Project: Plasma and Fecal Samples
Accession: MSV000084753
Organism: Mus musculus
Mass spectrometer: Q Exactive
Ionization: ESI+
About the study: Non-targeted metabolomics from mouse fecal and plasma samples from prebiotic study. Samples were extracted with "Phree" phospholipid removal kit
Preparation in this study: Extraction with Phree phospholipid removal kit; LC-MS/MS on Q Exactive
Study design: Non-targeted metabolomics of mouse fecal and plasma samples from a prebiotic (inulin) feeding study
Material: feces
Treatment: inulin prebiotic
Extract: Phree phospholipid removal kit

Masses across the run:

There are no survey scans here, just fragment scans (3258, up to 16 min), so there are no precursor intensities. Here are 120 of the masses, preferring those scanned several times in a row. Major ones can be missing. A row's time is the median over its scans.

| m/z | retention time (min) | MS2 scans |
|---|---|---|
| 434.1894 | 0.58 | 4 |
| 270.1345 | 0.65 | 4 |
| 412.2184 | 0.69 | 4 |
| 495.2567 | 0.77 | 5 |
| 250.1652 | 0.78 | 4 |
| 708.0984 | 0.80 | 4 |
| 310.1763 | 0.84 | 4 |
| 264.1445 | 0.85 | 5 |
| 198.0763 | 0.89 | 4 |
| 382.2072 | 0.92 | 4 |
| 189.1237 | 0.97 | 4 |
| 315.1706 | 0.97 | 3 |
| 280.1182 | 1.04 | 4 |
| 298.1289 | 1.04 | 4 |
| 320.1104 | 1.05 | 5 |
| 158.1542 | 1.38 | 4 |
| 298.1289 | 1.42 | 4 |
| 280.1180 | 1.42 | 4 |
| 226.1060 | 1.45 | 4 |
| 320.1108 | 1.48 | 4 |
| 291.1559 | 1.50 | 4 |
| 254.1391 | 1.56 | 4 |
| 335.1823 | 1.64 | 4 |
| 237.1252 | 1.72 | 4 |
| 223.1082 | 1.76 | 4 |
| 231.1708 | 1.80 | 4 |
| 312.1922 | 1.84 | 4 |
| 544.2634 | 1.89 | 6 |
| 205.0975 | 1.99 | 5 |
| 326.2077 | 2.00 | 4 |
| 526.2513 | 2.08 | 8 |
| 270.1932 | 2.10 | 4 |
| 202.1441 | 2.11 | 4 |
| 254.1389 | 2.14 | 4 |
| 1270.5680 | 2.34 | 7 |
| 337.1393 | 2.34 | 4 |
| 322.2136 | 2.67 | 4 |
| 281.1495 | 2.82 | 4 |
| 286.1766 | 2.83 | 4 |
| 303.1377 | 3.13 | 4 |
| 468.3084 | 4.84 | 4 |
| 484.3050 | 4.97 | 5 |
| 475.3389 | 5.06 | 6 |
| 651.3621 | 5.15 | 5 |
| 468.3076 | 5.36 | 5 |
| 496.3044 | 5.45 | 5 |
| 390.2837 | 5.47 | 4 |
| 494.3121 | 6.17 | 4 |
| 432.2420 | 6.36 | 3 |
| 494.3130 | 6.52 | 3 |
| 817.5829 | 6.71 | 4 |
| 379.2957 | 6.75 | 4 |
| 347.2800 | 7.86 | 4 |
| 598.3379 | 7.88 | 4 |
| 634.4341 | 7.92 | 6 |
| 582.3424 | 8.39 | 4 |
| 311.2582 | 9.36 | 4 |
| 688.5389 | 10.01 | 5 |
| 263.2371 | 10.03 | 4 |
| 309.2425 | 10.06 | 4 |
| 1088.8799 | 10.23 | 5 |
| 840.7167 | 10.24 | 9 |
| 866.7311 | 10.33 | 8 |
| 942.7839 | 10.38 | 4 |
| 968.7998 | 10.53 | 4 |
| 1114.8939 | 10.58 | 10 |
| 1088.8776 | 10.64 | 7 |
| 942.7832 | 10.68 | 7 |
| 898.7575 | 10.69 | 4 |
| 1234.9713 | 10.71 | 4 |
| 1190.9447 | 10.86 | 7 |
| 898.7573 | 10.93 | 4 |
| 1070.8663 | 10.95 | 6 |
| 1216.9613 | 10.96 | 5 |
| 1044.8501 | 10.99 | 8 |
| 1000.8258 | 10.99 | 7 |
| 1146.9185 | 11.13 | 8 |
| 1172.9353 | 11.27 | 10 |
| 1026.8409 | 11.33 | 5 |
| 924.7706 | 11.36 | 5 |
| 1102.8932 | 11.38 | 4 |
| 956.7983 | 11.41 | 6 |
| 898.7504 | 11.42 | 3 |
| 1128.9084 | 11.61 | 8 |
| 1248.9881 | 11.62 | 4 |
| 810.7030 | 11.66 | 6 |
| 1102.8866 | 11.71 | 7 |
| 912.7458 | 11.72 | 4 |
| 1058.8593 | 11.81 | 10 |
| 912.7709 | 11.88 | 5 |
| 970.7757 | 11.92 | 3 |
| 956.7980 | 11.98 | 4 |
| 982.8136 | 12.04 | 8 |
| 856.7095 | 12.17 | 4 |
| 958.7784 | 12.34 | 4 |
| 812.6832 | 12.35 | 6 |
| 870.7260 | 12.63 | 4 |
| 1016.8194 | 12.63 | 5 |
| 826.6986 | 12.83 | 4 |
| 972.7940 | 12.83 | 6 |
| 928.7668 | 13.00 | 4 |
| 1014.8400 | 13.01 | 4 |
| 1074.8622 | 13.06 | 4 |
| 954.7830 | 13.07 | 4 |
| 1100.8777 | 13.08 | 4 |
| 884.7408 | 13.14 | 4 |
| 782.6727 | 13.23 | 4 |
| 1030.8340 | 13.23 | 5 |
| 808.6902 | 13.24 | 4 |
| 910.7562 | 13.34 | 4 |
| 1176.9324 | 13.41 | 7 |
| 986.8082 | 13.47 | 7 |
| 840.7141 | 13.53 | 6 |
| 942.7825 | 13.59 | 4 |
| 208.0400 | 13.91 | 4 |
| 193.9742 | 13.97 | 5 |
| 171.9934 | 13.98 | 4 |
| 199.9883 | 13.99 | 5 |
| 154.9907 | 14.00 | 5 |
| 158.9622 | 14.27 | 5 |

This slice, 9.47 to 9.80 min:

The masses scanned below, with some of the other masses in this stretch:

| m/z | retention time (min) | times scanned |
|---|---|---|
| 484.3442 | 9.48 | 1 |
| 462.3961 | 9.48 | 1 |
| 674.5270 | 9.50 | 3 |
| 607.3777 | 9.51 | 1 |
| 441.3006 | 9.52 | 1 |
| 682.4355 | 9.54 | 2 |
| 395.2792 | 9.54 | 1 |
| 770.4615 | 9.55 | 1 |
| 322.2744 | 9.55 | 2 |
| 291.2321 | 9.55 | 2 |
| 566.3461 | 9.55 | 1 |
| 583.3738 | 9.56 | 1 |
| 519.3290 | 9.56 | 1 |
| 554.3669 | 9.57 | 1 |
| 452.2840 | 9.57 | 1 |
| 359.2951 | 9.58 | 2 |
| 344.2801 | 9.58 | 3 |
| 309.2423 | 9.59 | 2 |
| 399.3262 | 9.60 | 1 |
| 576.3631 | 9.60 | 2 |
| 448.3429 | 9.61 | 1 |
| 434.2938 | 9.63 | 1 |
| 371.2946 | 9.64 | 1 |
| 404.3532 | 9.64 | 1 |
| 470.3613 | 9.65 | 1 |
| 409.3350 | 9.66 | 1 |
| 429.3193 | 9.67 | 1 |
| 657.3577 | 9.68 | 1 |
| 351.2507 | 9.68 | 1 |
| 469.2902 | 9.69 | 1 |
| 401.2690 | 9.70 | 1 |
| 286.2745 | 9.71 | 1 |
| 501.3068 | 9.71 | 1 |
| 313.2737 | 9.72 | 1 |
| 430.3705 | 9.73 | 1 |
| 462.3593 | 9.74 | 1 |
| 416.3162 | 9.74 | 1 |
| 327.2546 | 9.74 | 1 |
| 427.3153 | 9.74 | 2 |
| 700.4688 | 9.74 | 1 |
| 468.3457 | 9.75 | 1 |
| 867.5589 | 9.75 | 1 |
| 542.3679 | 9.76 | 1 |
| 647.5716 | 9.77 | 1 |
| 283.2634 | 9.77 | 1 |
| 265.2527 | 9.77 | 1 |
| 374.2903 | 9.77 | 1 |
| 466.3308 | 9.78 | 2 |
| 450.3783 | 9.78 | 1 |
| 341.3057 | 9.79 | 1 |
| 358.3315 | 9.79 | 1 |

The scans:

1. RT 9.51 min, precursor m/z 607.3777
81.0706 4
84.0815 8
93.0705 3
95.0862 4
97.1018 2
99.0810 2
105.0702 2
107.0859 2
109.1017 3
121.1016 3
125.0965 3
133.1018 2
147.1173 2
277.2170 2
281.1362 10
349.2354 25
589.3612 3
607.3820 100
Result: Fragments with one fitting formula: 147.1173 C11H15+, 133.1018 C10H13+, 125.0965 C8H13O+, 121.1016 C9H13+, 109.1017 C8H13+, 107.0859 C8H11+, 105.0702 C8H9+, 99.0810 C6H11O+, 97.1018 C7H13+, 95.0862 C7H11+, 93.0705 C7H9+, 84.0815 C5H10N+, 81.0706 C6H9+. Commonly read as 84.0815 (lysine or pipecolate immonium), though other structures fit.

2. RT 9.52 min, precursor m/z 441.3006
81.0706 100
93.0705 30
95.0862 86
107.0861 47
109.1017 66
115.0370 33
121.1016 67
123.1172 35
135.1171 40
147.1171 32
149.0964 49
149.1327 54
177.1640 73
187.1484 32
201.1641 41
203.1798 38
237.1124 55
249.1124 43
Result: Composition C28H41O4+; not identified further. Confidence 0.98.
Fragment ions:
- 81.0706 C6H9+
- 93.0705 C7H9+
- 95.0862 C7H11+
- 107.0861 C8H11+
- 109.1017 C8H13+
- 121.1016 C9H13+
- 123.1172 C9H15+
- 135.1171 C10H15+
- 147.1171 C11H15+
- 149.0964 C10H13O+
- 149.1327 C11H17+
- 177.1640 C13H21+
- 187.1484 C14H19+
- 201.1641 C15H21+
- 203.1798 C15H23+
- 237.1124 C13H17O4+
- 249.1124 C14H17O4+

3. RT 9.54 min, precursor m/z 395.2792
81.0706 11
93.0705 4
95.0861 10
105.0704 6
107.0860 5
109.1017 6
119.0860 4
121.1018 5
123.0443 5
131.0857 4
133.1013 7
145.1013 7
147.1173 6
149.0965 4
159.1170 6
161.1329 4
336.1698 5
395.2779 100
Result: Tentative composition C21H40NaO5+. This ion alone may not settle the call. Confidence 0.50.
Fragment ions:
- 81.0706 C6H9+
- 93.0705 C7H9+
- 95.0861 C7H11+
- 105.0704 C8H9+
- 107.0860 C8H11+
- 109.1017 C8H13+
- 119.0860 C9H11+
- 121.1018 C9H13+
- 123.0443 C7H7O2+
- 131.0857 C10H11+
- 133.1013 C10H13+
- 145.1013 C11H13+
- 147.1173 C11H15+
- 149.0965 C10H13O+
- 159.1170 C12H15+
- 161.1329 C12H17+
- 395.2779 C21H40NaO5+ precursor

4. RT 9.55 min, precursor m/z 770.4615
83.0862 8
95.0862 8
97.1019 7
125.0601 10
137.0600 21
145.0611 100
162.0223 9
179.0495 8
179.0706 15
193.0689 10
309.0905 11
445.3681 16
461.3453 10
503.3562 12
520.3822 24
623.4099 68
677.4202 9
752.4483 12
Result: Fragments with one fitting formula: 145.0611 C5H9N2O3+, 125.0601 C7H9O2+, 97.1019 C7H13+, 95.0862 C7H11+, 83.0862 C6H11+.

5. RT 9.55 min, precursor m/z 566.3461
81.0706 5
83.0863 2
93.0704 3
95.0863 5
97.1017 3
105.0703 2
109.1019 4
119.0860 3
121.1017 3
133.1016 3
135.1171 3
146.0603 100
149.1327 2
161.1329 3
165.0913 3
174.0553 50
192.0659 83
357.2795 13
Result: C34H48NO6+; most likely C34H47NO6 as [M+H]+. No structure assigned. Confidence 0.90.
Chance of each structure for C34H47NO6 [M+H]+:
- 17% CC(CCC(=O)O)C1CCC2C3C(O)CC4CC(OC(=O)CC5C(=O)Nc6ccccc65)CCC4(C)C3CCC12C (in silico)
- 5% CC(CCC(=O)O)C1CCC2C3CC(O)C4CC(OC(=O)CC5C(=O)Nc6ccccc65)CCC4(C)C3CCC12C (in silico)
- 78% something else
Fragment ions:
- 81.0706 C6H9+
- 95.0863 C7H11+
- 146.0603 C9H8NO+
- 174.0553 C10H8NO2+
- 192.0659 C10H10NO3+
- 357.2795 C24H37O2+

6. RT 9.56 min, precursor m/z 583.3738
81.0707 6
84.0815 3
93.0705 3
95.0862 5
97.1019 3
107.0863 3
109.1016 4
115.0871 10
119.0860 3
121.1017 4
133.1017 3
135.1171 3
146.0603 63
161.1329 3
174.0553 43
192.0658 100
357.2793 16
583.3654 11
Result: Appears at about the same time as scan 5, and the two masses fit one molecule, C34H47NO6, as [M+H]+ there and [M+NH4]+ here. That would make the ion C34H51N2O6+.
Chance of each structure for C34H47NO6 [M+NH4]+:
- 13% CC(CCC(=O)O)C1CCC2C3C(O)CC4CC(OC(=O)CC5C(=O)Nc6ccccc65)CCC4(C)C3CCC12C (in silico)
- 7% CC(CCC(=O)O)C1CCC2C3CC(O)C4CC(OC(=O)CC5C(=O)Nc6ccccc65)CCC4(C)C3CCC12C (in silico)
- 80% something else
Fragment ions:
- 81.0707 C6H9+
- 95.0862 C7H11+
- 115.0871 C5H11N2O+
- 121.1017 C9H13+
- 146.0603 C9H8NO+
- 174.0553 C10H8NO2+
- 192.0658 C10H10NO3+
- 357.2793 C24H37O2+

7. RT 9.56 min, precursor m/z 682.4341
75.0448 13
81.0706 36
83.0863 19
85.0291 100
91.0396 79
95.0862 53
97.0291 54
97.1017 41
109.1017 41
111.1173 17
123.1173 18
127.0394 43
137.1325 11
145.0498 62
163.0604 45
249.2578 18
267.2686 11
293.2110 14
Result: Tentative composition C33H64NO13+. This scan alone may not settle the call. Confidence 0.68.
Fragment ions:
- 75.0448 C3H7O2+
- 81.0706 C6H9+
- 83.0863 C6H11+
- 85.0291 C4H5O2+
- 91.0396 C3H7O3+
- 95.0862 C7H11+
- 97.0291 C5H5O2+
- 97.1017 C7H13+
- 109.1017 C8H13+
- 111.1173 C8H15+
- 123.1173 C9H15+
- 127.0394 C6H7O3+
- 137.1325 C10H17+
- 145.0498 C6H9O4+
- 163.0604 C6H11O5+
- 249.2578 C18H33+
- 267.2686 C18H35O+
- 293.2110 C18H29O3+

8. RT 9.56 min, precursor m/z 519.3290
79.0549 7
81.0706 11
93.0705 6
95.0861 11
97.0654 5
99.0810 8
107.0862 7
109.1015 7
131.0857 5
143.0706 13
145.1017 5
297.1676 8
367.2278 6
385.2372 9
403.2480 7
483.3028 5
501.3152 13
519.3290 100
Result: Fragments with one fitting formula: 145.1017 C11H13+, 143.0706 C7H11O3+, 131.0857 C10H11+, 109.1015 C8H13+, 107.0862 C8H11+, 99.0810 C6H11O+, 97.0654 C6H9O+, 95.0861 C7H11+, 93.0705 C7H9+, 81.0706 C6H9+, 79.0549 C6H7+.

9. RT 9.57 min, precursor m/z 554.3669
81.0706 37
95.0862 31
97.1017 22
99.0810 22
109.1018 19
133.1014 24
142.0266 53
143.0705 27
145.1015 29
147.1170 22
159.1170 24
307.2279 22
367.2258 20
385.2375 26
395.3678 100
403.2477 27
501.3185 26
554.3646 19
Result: Tentative composition C30H52NO8+. This scan alone may not settle the call. Confidence 0.62.
Fragment ions:
- 81.0706 C6H9+
- 95.0862 C7H11+
- 97.1017 C7H13+
- 99.0810 C6H11O+
- 109.1018 C8H13+
- 133.1014 C10H13+
- 142.0266 C6H6O4+•
- 143.0705 C7H11O3+
- 145.1015 C11H13+
- 147.1170 C11H15+
- 159.1170 C12H15+
- 307.2279 C19H31O3+
- 395.3678 C29H47+
- 554.3646 C30H52NO8+ precursor

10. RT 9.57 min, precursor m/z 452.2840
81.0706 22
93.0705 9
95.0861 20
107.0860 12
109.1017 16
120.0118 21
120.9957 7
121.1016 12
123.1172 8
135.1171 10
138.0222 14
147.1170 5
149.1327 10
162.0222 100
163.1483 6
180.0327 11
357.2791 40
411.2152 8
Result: C25H42NO4S+; most likely C25H41NO4S as [M+H]+. No structure assigned. Confidence 0.70.
Chance of each structure for C25H41NO4S [M+H]+:
- 52% CC(=O)NC(CS(=O)CC=C(C)CCC=C(C)CCC=C(C)CCC=C(C)C)C(=O)O
- 48% something else
Fragment ions:
- 81.0706 C6H9+
- 93.0705 C7H9+
- 95.0861 C7H11+
- 107.0860 C8H11+
- 109.1017 C8H13+
- 120.0118 C3H6NO2S+
- 120.9957 C3H5O3S+
- 121.1016 C9H13+
- 123.1172 C9H15+
- 135.1171 C10H15+
- 138.0222 C3H8NO3S+
- 147.1170 C11H15+
- 149.1327 C11H17+
- 162.0222 C5H8NO3S+
- 163.1483 C12H19+
- 180.0327 C5H10NO4S+
- 357.2791 C24H37O2+

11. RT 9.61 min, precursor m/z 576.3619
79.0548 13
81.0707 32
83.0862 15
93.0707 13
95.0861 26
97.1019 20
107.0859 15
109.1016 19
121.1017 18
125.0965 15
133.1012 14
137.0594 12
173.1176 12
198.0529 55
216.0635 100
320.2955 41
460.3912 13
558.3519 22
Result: Neutral losses: H2O to 558.3519. Fragments with one fitting formula: 173.1176 C9H17O3+, 133.1012 C10H13+, 125.0965 C8H13O+, 121.1017 C9H13+, 109.1016 C8H13+, 107.0859 C8H11+, 97.1019 C7H13+, 95.0861 C7H11+, 93.0707 C7H9+, 83.0862 C6H11+, 81.0707 C6H9+, 79.0548 C6H7+. Formula candidates: C27H56NNaO8P+, score 0.21.

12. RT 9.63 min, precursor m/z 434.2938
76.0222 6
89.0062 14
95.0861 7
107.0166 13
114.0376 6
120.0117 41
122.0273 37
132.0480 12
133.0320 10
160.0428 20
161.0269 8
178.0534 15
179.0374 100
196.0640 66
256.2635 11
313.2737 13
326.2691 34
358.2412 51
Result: Tentatively CCCCCCCCCCCCCCCC(=O)NC(CSCC(O)CO)C(=O)O or a related isomer (C22H43NO5S, [M+H]+). Confidence 0.51. Likely class: Carboxylic acids and derivatives.
Fragment ions:
- 76.0222 C2H6NS+
- 89.0062 C3H5OS+
- 95.0861 C7H11+
- 107.0166 C3H7O2S+
- 114.0376 C5H8NS+
- 120.0117 C3H6NO2S+
- 122.0273 C3H8NO2S+
- 132.0480 C5H10NOS+
- 133.0320 C5H9O2S+
- 160.0428 C6H10NO2S+
- 161.0269 C6H9O3S+
- 178.0534 C6H12NO3S+
- 179.0374 C6H11O4S+
- 196.0640 C6H14NO4S+
- 256.2635 C16H34NO+
- 313.2737 C19H37O3+
- 326.2691 C19H36NO3+
- 358.2412 C19H36NO3S+

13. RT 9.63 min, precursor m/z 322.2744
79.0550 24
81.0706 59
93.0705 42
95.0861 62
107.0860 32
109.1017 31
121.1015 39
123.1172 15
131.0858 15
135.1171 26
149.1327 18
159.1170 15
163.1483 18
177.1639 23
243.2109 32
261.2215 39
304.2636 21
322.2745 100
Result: A weak lead: NAE 18:3, C20H35NO2, [M+H]+. Confidence 0.58.
Fragment ions:
- 79.0550 C6H7+
- 81.0706 C6H9+
- 93.0705 C7H9+
- 95.0861 C7H11+
- 107.0860 C8H11+
- 109.1017 C8H13+
- 121.1015 C9H13+
- 123.1172 C9H15+
- 131.0858 C10H11+
- 135.1171 C10H15+
- 149.1327 C11H17+
- 159.1170 C12H15+
- 163.1483 C12H19+
- 177.1639 C13H21+
- 243.2109 C18H27+
- 261.2215 C18H29O+
- 304.2636 C20H34NO+
- 322.2745 C20H36NO2+ precursor

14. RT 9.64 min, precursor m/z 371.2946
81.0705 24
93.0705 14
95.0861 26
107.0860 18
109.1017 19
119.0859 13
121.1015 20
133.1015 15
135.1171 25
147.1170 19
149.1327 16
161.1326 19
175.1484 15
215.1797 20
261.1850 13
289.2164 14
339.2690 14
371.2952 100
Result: [M+H-2H2O]+ of C25H42O4; probably Methyl Deoxycholate, COC(=O)CCC(C)C1CCC2C3CCC4CC(O)CCC4(C)C3CC(O)C12C or a near isomer. Confidence 0.84. Likely class: Steroids and steroid derivatives.
Chance of each structure:
- 36% Methyl Deoxycholate, COC(=O)CCC(C)C1CCC2C3CCC4CC(O)CCC4(C)C3CC(O)C12C as [M+H-2H2O]+
- 6% COC(=O)CCC(C)C1CCC2C3C(O)CC4CC(O)CCC4(C)C3CCC12C as [M+H-2H2O]+
- 5% COC(=O)CCC(C)C1CCC2C3CCC4C=CCCC4(C)C3CC(O)C12C as [M+H-H2O]+
- 5% COC(=O)CCC(C)C1CCC2C3CCC4CC(O)CCC4(C)C3C(O)CC12C as [M+H-2H2O]+
- 3% CC(CCC(=O)O)C1(C)CCC2C3C(O)CC4CC(O)CCC4(C)C3CCC21C as [M+H-2H2O]+
- 45% something else
Fragment ions:
- 81.0705 C6H9+
- 93.0705 C7H9+
- 95.0861 C7H11+
- 107.0860 C8H11+
- 109.1017 C8H13+
- 119.0859 C9H11+
- 121.1015 C9H13+
- 133.1015 C10H13+
- 135.1171 C10H15+
- 147.1170 C11H15+
- 149.1327 C11H17+
- 161.1326 C12H17+
- 175.1484 C13H19+
- 215.1797 C16H23+
- 261.1850 C17H25O2+
- 289.2164 C19H29O2+
- 339.2690 C24H35O+
- 371.2952 C25H39O2+ precursor

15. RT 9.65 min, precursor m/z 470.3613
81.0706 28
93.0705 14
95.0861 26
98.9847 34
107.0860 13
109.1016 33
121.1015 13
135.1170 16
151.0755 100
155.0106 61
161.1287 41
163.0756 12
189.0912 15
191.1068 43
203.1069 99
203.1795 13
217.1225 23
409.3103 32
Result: Composition C30H48NO3+; not identified further. Confidence 0.94.
Fragment ions:
- 81.0706 C6H9+
- 93.0705 C7H9+
- 95.0861 C7H11+
- 107.0860 C8H11+
- 109.1016 C8H13+
- 121.1015 C9H13+
- 135.1170 C10H15+
- 151.0755 C9H11O2+
- 163.0756 C10H11O2+
- 189.0912 C12H13O2+
- 191.1068 C12H15O2+
- 203.1069 C13H15O2+
- 203.1795 C15H23+
- 217.1225 C14H17O2+
- 409.3103 C28H41O2+

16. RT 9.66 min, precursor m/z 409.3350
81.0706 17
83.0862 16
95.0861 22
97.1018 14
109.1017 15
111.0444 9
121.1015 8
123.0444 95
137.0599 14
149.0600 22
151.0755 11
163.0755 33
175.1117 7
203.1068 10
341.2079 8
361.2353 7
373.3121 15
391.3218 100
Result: Fragments with one fitting formula: 123.0444 C7H7O2+, 121.1015 C9H13+, 111.0444 C6H7O2+, 109.1017 C8H13+, 97.1018 C7H13+, 95.0861 C7H11+, 83.0862 C6H11+, 81.0706 C6H9+.

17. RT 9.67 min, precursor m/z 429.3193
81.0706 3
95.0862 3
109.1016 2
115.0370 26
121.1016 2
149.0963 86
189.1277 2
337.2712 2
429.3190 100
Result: C22H46NaO6+; most likely C22H46O6 as [M+Na]+. No structure assigned. Confidence 0.74.
Fragment ions:
- 115.0370 C3H8NaO3+
- 149.0963 C10H13O+
- 429.3190 C22H46NaO6+ precursor

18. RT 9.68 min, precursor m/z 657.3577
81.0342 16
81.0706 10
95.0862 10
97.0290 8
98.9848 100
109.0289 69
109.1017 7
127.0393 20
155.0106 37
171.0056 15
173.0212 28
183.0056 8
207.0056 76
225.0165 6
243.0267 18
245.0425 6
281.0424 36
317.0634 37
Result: Fragments with one fitting formula: 127.0393 C6H7O3+, 109.1017 C8H13+, 109.0289 C6H5O2+, 97.0290 C5H5O2+, 95.0862 C7H11+, 81.0706 C6H9+, 81.0342 C5H5O+.

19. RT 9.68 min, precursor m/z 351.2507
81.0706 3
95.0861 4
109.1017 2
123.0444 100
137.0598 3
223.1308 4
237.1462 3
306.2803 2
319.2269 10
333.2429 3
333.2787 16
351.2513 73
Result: Fragments with one fitting formula: 123.0444 C7H7O2+. Formula candidates: C19H36NaO4+, score 0.14.

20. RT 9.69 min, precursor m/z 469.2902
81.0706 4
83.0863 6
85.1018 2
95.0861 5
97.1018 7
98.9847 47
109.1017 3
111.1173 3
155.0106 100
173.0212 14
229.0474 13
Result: A weak lead: LPG O-16:1, C22H45O8P, [M+H]+. Confidence 0.68.
Fragment ions:
- 83.0863 C6H11+
- 95.0861 C7H11+
- 97.1018 C7H13+
- 98.9847 H4O4P+
- 155.0106 C3H8O5P+
- 173.0212 C3H10O6P+
- 229.0474 C6H14O7P+

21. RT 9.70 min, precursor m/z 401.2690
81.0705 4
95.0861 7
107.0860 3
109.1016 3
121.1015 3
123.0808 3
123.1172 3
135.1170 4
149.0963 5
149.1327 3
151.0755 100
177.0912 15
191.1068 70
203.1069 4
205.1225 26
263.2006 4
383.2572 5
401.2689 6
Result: Composition C25H37O4+; not identified further. Confidence 1.00. Likely class: Prenol lipids.
Fragment ions:
- 95.0861 C7H11+
- 149.0963 C10H13O+
- 151.0755 C9H11O2+
- 177.0912 C11H13O2+
- 191.1068 C12H15O2+
- 205.1225 C13H17O2+
- 263.2006 C17H27O2+
- 401.2689 C25H37O4+ precursor

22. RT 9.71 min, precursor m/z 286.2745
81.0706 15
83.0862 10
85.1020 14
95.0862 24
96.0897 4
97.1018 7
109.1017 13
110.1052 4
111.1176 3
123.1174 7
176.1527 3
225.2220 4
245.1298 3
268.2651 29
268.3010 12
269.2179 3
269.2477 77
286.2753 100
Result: [M+H]+ of C17H35NO2; probably Pentadecanoyl Ethanolamide, CCCCCCCCCCCCCCC(=O)NCCO or a near isomer. Confidence 0.78.
Chance of each structure for C17H35NO2 [M+H]+:
- 10% Pentadecanoyl Ethanolamide, CCCCCCCCCCCCCCC(=O)NCCO
- 90% something else
Fragment ions:
- 81.0706 C6H9+
- 83.0862 C6H11+
- 85.1020 C6H13+
- 95.0862 C7H11+
- 97.1018 C7H13+
- 109.1017 C8H13+
- 123.1174 C9H15+
- 225.2220 C15H29O+
- 268.2651 C17H34NO+
- 269.2477 C17H33O2+
- 286.2753 C17H36NO2+ precursor

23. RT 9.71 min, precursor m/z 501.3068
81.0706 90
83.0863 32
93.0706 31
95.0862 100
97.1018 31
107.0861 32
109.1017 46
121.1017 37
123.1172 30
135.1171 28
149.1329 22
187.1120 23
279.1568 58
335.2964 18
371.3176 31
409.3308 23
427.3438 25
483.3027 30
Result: Tentative composition C26H45O9+. Confidence 0.78.
Fragment ions:
- 81.0706 C6H9+
- 83.0863 C6H11+
- 93.0706 C7H9+
- 95.0862 C7H11+
- 97.1018 C7H13+
- 107.0861 C8H11+
- 109.1017 C8H13+
- 121.1017 C9H13+
- 123.1172 C9H15+
- 135.1171 C10H15+
- 149.1329 C11H17+
- 187.1120 C13H15O+
- 335.2964 C22H39O2+
- 371.3176 C22H43O4+

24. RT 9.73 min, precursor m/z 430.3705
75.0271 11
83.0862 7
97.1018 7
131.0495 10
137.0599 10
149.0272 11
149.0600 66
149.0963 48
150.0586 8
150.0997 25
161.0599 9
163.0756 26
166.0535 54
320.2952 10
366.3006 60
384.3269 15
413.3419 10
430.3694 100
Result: Fragments with one fitting formula: 149.0963 C10H13O+, 97.1018 C7H13+, 83.0862 C6H11+.

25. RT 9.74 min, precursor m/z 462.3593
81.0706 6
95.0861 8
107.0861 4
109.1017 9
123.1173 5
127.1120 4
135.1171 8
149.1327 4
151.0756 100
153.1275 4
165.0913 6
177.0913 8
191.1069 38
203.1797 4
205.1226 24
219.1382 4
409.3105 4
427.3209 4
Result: C28H48NO4+; most likely C28H44O4 as [M+NH4]+. No structure assigned. Confidence 0.98. Likely class: Prenol lipids.
Fragment ions:
- 81.0706 C6H9+
- 95.0861 C7H11+
- 109.1017 C8H13+
- 123.1173 C9H15+
- 135.1171 C10H15+
- 151.0756 C9H11O2+
- 153.1275 C10H17O+
- 165.0913 C10H13O2+
- 177.0913 C11H13O2+
- 191.1069 C12H15O2+
- 205.1226 C13H17O2+
- 219.1382 C14H19O2+
- 409.3105 C28H41O2+

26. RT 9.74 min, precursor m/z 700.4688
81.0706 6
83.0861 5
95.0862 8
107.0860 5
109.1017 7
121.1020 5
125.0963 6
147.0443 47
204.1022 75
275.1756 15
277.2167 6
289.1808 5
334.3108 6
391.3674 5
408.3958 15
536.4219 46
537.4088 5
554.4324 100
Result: Fragments with one fitting formula: 125.0963 C8H13O+, 121.1020 C9H13+, 109.1017 C8H13+, 107.0860 C8H11+, 95.0862 C7H11+, 83.0861 C6H11+, 81.0706 C6H9+.

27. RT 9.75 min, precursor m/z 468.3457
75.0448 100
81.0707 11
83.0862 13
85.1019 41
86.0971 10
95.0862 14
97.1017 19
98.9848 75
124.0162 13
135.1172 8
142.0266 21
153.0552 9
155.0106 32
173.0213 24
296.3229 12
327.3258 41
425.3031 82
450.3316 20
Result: A weak lead: LPE O-18:0, C23H50NO6P, [M+H]+. Confidence 0.66.
Fragment ions:
- 75.0448 C3H7O2+
- 81.0707 C6H9+
- 83.0862 C6H11+
- 85.1019 C6H13+
- 86.0971 C5H12N+
- 95.0862 C7H11+
- 97.1017 C7H13+
- 98.9848 H4O4P+
- 124.0162 C2H7NO3P+
- 135.1172 C10H15+
- 142.0266 C2H9NO4P+
- 153.0552 C8H9O3+
- 155.0106 C3H8O5P+
- 173.0213 C3H10O6P+
- 327.3258 C21H43O2+
- 425.3031 C21H46O6P+

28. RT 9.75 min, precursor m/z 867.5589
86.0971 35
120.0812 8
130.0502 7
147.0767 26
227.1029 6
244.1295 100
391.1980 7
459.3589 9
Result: Fragments with one fitting formula: 147.0767 C5H11N2O3+, 130.0502 C5H8NO3+, 120.0812 C8H10N+, 86.0971 C5H12N+. Commonly read as 86.0971 (leucine or isoleucine immonium), though other structures fit.

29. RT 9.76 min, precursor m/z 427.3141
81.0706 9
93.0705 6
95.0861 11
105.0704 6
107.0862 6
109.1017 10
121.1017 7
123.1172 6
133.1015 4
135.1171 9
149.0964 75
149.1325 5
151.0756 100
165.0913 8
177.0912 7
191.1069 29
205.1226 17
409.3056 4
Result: Fragments with one fitting formula: 149.0964 C10H13O+, 135.1171 C10H15+, 123.1172 C9H15+, 121.1017 C9H13+, 109.1017 C8H13+, 107.0862 C8H11+, 105.0704 C8H9+, 95.0861 C7H11+, 93.0705 C7H9+, 81.0706 C6H9+.

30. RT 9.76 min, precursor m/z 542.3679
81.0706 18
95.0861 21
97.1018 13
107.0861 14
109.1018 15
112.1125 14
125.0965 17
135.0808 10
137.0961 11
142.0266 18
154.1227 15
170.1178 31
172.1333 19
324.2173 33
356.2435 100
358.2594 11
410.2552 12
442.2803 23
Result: Fragments with one fitting formula: 135.0808 C9H11O+, 125.0965 C8H13O+, 112.1125 C7H14N+, 109.1018 C8H13+, 107.0861 C8H11+, 97.1018 C7H13+, 95.0861 C7H11+, 81.0706 C6H9+. Formula candidates: C29H52NO8+, score 0.39.

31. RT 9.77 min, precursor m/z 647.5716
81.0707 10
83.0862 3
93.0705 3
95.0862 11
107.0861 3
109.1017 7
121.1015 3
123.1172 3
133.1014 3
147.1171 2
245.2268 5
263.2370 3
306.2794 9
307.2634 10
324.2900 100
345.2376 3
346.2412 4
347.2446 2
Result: Composition C40H75N2O4+; not identified further. Confidence 0.93.
Fragment ions:
- 81.0707 C6H9+
- 95.0862 C7H11+
- 109.1017 C8H13+
- 245.2268 C18H29+
- 306.2794 C20H36NO+
- 307.2634 C20H35O2+
- 324.2900 C20H38NO2+

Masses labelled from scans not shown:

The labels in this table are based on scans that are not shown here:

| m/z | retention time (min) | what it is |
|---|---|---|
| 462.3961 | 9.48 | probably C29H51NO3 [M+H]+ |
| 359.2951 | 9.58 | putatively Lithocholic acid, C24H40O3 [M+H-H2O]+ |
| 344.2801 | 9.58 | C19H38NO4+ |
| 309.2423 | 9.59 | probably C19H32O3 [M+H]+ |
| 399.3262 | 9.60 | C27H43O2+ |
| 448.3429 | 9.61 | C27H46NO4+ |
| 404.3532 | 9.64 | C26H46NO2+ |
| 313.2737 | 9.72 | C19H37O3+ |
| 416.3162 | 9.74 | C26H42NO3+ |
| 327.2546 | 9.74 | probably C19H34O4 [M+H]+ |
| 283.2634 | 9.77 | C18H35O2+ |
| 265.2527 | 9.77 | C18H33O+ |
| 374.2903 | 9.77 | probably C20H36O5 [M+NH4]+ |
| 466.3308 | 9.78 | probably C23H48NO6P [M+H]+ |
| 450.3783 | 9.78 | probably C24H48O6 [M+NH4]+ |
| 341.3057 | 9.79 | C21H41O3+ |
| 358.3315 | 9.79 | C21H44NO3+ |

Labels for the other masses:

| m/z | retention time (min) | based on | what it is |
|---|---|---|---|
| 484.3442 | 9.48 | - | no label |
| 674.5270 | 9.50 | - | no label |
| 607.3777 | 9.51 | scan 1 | no label |
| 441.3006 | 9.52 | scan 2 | C28H41O4+ |
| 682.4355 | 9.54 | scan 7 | tentatively C33H64NO13+ |
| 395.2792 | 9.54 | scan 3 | tentatively C21H40NaO5+ |
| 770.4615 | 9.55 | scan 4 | no label |
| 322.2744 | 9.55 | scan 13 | tentatively NAE 18:3, C20H35NO2 [M+H]+ |
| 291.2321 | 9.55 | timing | probably [M+H-H2O]+ of the molecule that gives 309.2423 (C19H32O3) |
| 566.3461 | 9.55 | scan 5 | probably C34H47NO6 [M+H]+ |
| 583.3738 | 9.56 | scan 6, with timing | probably [M+NH4]+ of the molecule that gives 566.3461 (C34H47NO6) |
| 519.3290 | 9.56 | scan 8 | no label |
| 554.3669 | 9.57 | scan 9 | tentatively C30H52NO8+ |
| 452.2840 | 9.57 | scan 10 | probably C25H41NO4S [M+H]+ |
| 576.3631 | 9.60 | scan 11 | no label |
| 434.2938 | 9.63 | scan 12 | tentatively CCCCCCCCCCCCCCCC(=O)NC(CSCC(O)CO)C(=O)O or an isomer, C22H43NO5S [M+H]+ |
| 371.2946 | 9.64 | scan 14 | likely Methyl Deoxycholate or an isomer, C25H42O4 [M+H-2H2O]+ |
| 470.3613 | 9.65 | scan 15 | C30H48NO3+ |
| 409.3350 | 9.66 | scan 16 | no label |
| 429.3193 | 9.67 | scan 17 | probably C22H46O6 [M+Na]+ |
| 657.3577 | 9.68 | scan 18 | no label |
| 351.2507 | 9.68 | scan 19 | no label |
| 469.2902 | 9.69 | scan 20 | tentatively LPG O-16:1, C22H45O8P [M+H]+ |
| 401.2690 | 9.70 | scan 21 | C25H37O4+ |
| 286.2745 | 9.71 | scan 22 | likely Pentadecanoyl Ethanolamide or an isomer, C17H35NO2 [M+H]+ |
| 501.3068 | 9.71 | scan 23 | tentatively C26H45O9+ |
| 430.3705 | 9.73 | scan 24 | no label |
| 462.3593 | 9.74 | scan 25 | probably C28H44O4 [M+NH4]+ |
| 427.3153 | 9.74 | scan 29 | no label |
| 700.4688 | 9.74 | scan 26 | no label |
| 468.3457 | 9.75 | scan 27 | tentatively LPE O-18:0, C23H50NO6P [M+H]+ |
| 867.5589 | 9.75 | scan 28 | no label |
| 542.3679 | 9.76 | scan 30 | no label |
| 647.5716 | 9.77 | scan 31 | C40H75N2O4+ |

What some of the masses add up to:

- At 9.55 min, 2 masses probably come from one molecule, C34H47NO6: 566.3461 [M+H]+ and 583.3738 [M+NH4]+.
- At 9.59 min, 2 masses probably come from one molecule, C19H32O3: 309.2423 [M+H]+ and 291.2321 [M+H-H2O]+.